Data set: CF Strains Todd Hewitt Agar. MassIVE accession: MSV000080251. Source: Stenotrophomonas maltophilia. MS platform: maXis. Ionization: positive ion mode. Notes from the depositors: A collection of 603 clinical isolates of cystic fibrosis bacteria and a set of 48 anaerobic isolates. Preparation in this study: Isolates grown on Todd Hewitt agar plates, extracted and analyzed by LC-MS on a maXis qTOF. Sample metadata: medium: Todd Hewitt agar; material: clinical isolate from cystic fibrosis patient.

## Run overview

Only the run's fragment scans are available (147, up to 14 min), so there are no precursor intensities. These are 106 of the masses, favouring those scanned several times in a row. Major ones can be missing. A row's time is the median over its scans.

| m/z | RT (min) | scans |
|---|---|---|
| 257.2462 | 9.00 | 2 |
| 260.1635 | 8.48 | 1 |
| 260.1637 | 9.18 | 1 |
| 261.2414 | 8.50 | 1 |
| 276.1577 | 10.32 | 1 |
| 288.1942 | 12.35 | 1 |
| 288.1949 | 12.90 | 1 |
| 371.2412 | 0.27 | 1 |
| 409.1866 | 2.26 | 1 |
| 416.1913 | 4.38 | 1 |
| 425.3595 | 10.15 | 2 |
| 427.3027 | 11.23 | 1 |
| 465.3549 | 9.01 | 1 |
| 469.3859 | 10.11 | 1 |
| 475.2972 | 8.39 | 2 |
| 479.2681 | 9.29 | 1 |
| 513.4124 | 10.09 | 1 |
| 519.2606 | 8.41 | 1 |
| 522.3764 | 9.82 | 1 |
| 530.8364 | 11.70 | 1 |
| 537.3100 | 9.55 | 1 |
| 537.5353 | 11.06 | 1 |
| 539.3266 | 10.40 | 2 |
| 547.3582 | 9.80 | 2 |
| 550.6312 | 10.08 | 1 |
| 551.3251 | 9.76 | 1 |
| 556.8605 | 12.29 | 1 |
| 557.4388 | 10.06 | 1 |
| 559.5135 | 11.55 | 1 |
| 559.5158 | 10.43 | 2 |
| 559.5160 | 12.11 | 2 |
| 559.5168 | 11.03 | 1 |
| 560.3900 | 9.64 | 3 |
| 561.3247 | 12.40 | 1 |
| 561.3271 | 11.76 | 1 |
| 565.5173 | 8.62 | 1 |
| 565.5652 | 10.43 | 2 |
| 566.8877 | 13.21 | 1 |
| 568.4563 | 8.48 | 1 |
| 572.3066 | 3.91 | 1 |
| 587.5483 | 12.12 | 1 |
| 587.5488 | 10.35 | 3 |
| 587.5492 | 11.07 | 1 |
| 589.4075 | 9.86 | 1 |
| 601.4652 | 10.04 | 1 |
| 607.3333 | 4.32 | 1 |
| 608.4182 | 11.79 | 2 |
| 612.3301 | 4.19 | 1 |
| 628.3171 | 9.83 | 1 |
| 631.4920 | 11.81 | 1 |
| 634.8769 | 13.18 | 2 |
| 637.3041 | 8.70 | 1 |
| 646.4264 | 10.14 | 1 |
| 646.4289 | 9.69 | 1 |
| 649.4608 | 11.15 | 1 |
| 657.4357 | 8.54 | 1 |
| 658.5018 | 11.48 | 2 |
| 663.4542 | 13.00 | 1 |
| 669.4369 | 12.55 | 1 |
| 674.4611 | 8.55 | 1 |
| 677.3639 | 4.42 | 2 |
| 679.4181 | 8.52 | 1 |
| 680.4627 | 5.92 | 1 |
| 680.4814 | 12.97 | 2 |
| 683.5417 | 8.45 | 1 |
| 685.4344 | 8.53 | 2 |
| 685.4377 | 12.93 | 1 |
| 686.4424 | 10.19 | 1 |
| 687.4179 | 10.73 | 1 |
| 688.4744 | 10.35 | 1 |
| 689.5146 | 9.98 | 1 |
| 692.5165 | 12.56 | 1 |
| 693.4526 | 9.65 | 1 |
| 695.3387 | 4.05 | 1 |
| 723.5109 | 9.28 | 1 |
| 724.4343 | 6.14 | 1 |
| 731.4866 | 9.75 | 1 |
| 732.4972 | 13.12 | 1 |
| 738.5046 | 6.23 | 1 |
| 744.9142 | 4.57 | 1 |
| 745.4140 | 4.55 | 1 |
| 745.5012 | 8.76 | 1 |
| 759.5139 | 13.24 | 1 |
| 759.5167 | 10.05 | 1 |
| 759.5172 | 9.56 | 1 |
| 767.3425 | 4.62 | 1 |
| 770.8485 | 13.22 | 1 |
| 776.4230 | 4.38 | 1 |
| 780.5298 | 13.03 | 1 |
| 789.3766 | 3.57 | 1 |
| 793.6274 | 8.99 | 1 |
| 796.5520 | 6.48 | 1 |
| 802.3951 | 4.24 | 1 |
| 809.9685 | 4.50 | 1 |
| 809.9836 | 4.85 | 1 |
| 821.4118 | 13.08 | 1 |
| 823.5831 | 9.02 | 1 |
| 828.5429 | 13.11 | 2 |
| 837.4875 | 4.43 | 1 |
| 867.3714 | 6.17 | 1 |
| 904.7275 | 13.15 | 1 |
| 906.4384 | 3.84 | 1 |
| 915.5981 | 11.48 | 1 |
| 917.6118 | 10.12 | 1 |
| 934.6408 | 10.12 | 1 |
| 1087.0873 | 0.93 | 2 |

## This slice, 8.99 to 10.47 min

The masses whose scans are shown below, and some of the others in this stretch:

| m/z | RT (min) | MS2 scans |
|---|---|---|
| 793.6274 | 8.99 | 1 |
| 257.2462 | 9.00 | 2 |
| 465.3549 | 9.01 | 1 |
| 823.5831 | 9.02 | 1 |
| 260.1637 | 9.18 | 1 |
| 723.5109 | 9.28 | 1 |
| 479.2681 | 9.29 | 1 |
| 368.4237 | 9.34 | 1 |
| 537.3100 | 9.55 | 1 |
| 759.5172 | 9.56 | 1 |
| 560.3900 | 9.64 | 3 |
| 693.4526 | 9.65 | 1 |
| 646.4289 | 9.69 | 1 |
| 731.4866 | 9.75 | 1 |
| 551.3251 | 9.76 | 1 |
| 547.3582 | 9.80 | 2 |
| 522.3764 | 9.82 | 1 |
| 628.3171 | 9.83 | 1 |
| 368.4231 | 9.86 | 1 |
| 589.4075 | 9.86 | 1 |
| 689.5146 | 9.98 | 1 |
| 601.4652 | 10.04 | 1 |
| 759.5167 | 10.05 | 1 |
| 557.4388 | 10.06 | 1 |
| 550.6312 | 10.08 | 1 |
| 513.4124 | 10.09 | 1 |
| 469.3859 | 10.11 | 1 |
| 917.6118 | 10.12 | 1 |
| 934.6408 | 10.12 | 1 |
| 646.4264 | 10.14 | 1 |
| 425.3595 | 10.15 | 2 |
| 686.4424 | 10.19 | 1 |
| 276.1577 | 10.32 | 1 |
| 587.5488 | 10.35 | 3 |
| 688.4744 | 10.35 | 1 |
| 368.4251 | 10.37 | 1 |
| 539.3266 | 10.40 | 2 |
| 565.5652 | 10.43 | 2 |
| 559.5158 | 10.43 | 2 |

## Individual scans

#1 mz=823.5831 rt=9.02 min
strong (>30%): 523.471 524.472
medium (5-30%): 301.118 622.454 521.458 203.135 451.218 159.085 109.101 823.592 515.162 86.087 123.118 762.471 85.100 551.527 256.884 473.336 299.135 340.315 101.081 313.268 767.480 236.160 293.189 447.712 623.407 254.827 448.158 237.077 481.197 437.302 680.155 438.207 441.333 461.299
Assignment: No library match. No formula scored well. Fragments with one fitting formula: 109.101 C8H13+, 85.100 C6H13+.

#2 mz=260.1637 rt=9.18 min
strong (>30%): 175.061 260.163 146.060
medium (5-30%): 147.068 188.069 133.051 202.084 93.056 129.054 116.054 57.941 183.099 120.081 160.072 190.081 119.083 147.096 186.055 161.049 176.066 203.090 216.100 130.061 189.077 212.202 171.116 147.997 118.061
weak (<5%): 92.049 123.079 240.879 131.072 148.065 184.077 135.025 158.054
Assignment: Likely 2-heptyl-3-hydroxy-4(1H)-Quinolone, CCCCCCCc1nc2ccccc2c(O)c1O or a close isomer (C16H21NO2, [M+H]+). Likely class: Quinolines and derivatives.
Annotated peaks:
92.049: C6H6N+
120.081: C8H10N+
123.079: C8H11O+
146.060: C9H8NO+
171.116: C13H15+ (C3H7NO2 lost)
188.069: C11H10NO2+ (C5H12 lost)
216.100: C13H14NO2+ (C3H8 lost)
260.163: C16H22NO2+ (precursor)
Ranked candidates for C16H21NO2 [M+H]+:
2-heptyl-3-hydroxy-4(1H)-Quinolone, CCCCCCCc1nc2ccccc2c(O)c1O: 43%
something else: 57%

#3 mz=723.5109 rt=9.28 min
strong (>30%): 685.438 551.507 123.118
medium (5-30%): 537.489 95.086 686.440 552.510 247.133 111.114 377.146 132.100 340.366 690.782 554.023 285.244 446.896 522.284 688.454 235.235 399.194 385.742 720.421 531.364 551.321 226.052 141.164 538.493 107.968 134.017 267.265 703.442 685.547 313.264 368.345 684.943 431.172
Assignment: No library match. No formula scored well. Fragments with one fitting formula: 141.164 C10H21+, 95.086 C7H11+.

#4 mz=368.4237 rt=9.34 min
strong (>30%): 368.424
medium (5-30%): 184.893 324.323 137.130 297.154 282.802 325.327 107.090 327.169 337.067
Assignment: Ion formula probably C25H54N+. A better scan would help confirm this.

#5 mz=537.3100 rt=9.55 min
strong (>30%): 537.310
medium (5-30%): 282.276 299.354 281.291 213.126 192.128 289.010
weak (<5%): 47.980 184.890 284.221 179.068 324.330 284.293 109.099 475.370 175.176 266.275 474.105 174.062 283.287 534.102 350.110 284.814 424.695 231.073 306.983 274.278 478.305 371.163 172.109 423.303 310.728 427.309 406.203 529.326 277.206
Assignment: Ion formula probably C31H47NaO4P+. This ion alone may not settle the call.

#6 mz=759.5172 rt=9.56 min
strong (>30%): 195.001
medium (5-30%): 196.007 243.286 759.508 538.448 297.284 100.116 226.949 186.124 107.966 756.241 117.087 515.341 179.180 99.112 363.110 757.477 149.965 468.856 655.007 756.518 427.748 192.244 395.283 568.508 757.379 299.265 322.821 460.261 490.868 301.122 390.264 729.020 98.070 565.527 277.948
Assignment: Ion formula probably C39H77NaO10P+.

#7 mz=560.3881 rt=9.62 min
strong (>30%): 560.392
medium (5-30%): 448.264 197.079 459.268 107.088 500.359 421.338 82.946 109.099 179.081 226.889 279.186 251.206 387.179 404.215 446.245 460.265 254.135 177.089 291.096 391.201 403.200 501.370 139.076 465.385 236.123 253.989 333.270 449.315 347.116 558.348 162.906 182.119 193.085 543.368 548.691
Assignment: Ion formula probably C31H55NNaO6+. A better scan would help confirm this.

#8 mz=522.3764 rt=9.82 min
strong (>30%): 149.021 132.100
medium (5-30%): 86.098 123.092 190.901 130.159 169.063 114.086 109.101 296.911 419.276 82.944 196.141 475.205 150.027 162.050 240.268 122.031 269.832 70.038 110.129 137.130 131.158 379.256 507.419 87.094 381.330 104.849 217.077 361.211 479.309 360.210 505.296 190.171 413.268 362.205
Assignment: Ion formula probably C30H52NO6+. A better scan would help confirm this.

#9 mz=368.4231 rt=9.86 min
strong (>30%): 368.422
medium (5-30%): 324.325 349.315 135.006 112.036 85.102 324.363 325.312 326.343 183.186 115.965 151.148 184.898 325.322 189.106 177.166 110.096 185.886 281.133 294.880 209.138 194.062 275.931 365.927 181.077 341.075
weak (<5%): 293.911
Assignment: Ion formula probably C25H54N+. A better scan would help confirm this.

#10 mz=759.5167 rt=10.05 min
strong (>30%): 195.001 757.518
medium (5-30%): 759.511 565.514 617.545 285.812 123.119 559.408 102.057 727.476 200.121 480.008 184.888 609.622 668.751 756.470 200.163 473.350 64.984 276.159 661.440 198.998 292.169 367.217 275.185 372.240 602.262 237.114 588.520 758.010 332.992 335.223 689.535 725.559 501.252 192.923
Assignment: Ion formula probably C39H77NaO10P+. A better scan would help confirm this.
Annotated peaks:
195.001: C3H9NaO6P+
198.998: C2H9NaO7P+
275.185: C14H27O5+
335.223: C20H31O4+
473.350: C26H49O7+
617.545: C38H74NaO4+
759.511: C39H77NaO10P+ (precursor)

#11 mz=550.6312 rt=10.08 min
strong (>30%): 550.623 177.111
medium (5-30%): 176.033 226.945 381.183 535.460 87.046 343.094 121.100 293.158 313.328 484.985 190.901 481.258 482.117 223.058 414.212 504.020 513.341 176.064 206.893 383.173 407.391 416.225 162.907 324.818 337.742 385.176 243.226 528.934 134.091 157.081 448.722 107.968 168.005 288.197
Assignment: Ion formula probably C38H80N+. A better scan would help confirm this. Some main peaks are unassigned, so the spectrum may be mixed.

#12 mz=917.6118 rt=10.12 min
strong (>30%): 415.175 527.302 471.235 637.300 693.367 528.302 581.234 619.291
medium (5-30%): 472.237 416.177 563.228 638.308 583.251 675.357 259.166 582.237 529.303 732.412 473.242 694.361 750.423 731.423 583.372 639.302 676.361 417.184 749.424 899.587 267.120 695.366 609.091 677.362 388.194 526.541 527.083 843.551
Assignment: [M+H]+ of C56H84O10; best candidate, uncertain: CC(C)(C)c1cc(CCC(=O)OCC(CO)(COC(=O)CCc2cc(C(C)(C)C)c(O)c(C(C)(C)C)c2)COC(=O)CCc2cc(C(C)(C)C)c(O)c(C(C)(C)C)c2)cc(C(C)(C)C)c1O. A better scan would help confirm this.
Annotated peaks:
415.175: C23H27O7+
417.184: C30H25O2+
471.235: C27H35O7+
527.302: C31H43O7+
563.228: C32H35O9+
581.234: C32H37O10+
583.251: C32H39O10+
583.372: C39H51O4+
619.291: C36H43O9+
637.300: C36H45O10+
677.362: C40H53O9+
749.424: C44H61O10+
Ranked candidates for C56H84O10 [M+H]+:
CC(C)(C)c1cc(CCC(=O)OCC(CO)(COC(=O)CCc2cc(C(C)(C)C)c(O)c(C(C)(C)C)c2)COC(=O)CCc2cc(C(C)(C)C)c(O)c(C(C)(C)C)c2)cc(C(C)(C)C)c1O: 68%
something else: 32%

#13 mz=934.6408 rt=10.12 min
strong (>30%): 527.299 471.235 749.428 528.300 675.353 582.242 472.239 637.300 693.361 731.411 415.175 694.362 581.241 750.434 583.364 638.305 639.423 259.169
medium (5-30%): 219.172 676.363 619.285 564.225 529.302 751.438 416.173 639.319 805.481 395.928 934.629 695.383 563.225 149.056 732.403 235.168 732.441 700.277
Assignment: Comes out with scan 12, and together they fit one molecule, C56H84O10, as [M+H]+ there and [M+NH4]+ here. That would make the ion C56H88NO10+.
Annotated peaks:
219.172: C15H23O+
235.168: C15H23O2+
259.169: C17H23O2+
415.175: C23H27O7+
471.235: C27H35O7+
527.299: C31H43O7+
581.241: C32H37O10+
637.300: C36H45O10+
639.319: C36H47O10+
639.423: C39H59O7+
693.361: C40H53O10+
694.362: C39H52NO10+
732.441: C44H62NO8+
749.428: C44H61O10+
805.481: C48H69O10+
934.629: C56H88NO10+ (precursor)

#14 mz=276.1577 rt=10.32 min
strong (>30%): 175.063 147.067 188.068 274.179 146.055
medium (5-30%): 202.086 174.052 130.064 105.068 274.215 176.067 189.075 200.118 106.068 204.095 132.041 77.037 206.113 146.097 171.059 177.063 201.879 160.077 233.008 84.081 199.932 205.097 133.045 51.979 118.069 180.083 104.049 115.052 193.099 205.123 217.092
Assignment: Likely formula C16H21NO3 ([M+H]+, ion C16H22NO3+).

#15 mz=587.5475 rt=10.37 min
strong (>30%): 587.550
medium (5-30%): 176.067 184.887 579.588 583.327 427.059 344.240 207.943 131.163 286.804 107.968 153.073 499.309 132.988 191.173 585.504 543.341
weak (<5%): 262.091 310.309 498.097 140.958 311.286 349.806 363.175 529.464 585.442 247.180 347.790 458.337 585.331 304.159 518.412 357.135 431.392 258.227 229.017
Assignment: Ion formula probably C36H72N2NaO2+. This ion alone may not settle the call.

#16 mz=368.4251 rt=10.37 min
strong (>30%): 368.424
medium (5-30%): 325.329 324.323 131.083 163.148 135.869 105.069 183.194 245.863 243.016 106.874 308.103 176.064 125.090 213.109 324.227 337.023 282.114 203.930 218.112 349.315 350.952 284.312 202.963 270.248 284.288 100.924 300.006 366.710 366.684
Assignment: Ion formula probably C25H54N+.

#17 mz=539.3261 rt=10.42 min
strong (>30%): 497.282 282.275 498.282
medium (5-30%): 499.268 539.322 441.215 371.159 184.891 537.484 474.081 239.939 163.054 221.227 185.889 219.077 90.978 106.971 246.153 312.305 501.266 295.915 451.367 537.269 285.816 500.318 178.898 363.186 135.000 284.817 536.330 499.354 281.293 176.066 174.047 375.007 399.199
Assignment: The ion is C31H49NaO4P+. This ion alone may not settle the call.

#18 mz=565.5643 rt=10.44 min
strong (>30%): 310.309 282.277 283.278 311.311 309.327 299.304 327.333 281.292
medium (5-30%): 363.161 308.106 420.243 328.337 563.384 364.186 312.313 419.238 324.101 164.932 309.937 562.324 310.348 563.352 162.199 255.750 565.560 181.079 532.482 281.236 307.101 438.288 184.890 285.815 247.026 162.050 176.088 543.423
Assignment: The ion is C36H73N2O2+. A better scan would help confirm this. Some main peaks are unassigned, so the spectrum may be mixed.

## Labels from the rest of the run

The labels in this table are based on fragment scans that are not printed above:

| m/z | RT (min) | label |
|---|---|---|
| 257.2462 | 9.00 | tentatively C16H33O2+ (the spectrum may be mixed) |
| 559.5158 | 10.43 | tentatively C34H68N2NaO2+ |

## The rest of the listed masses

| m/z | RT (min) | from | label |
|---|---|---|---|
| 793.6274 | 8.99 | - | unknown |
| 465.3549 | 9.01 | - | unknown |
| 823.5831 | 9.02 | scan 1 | unknown |
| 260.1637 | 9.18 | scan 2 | likely 2-heptyl-3-hydroxy-4(1H)-Quinolone or an isomer, C16H21NO2 [M+H]+ |
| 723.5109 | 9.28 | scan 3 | unknown |
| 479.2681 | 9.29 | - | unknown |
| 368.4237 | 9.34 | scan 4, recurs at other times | tentatively C25H54N+ (perhaps background, or a peak's tail) |
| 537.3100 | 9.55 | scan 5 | tentatively C31H47NaO4P+ |
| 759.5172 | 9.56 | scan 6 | tentatively C39H77NaO10P+ |
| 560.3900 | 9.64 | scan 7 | tentatively C31H55NNaO6+ |
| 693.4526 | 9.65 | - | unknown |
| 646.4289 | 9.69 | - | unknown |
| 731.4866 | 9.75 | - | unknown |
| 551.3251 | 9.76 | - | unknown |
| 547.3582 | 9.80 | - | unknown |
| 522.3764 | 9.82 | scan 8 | tentatively C30H52NO6+ |
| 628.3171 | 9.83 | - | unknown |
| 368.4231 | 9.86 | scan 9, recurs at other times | tentatively C25H54N+ (perhaps background, or a peak's tail) |
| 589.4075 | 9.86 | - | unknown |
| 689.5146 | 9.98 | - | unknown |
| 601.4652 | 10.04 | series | likely an ethoxylated polymer, in a series with steps of C2H4O |
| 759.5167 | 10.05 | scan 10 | tentatively C39H77NaO10P+ |
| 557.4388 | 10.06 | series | likely an ethoxylated polymer, in a series with steps of C2H4O |
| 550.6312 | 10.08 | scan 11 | tentatively C38H80N+ (the spectrum may be mixed) |
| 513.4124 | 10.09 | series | likely an ethoxylated polymer, in a series with steps of C2H4O |
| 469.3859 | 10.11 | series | likely an ethoxylated polymer, in a series with steps of C2H4O |
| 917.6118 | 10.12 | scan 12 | tentatively CC(C)(C)c1cc(CCC(=O)OCC(CO)(COC(=O)CCc2cc(C(C)(C)C)c(O)c(C(C)(C)C)c2)COC(=O)CCc2cc(C(C)(C)C)c(O)c(C(C)(C)C)c2)cc(C(C)(C)C)c1O, C56H84O10 [M+H]+, usually a lab contaminant |
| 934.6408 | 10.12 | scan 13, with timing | probably [M+NH4]+ of the molecule that gives 917.6118 (C56H84O10), usually a lab contaminant |
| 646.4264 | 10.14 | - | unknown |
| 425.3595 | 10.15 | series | likely an ethoxylated polymer, in a series with steps of C2H4O |
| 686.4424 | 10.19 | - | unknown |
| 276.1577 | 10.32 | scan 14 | probably C16H21NO3 [M+H]+ |
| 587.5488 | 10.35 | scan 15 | tentatively C36H72N2NaO2+ |
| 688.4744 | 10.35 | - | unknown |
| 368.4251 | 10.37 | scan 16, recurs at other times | tentatively C25H54N+ (perhaps background, or a peak's tail) |
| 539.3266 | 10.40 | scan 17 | probably C31H49NaO4P+ |
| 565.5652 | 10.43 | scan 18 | probably C36H73N2O2+ (the spectrum may be mixed) |

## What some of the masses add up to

- At 10.12 min, 2 masses probably come from one molecule, tentatively CC(C)(C)c1cc(CCC(=O)OCC(CO)(COC(=O)CCc2cc(C(C)(C)C)c(O)c(C(C)(C)C)c2)COC(=O)CCc2cc(C(C)(C)C)c(O)c(C(C)(C)C)c2)cc(C(C)(C)C)c1O (C56H84O10), usually a lab contaminant: 917.6118 [M+H]+ and 934.6408 [M+NH4]+.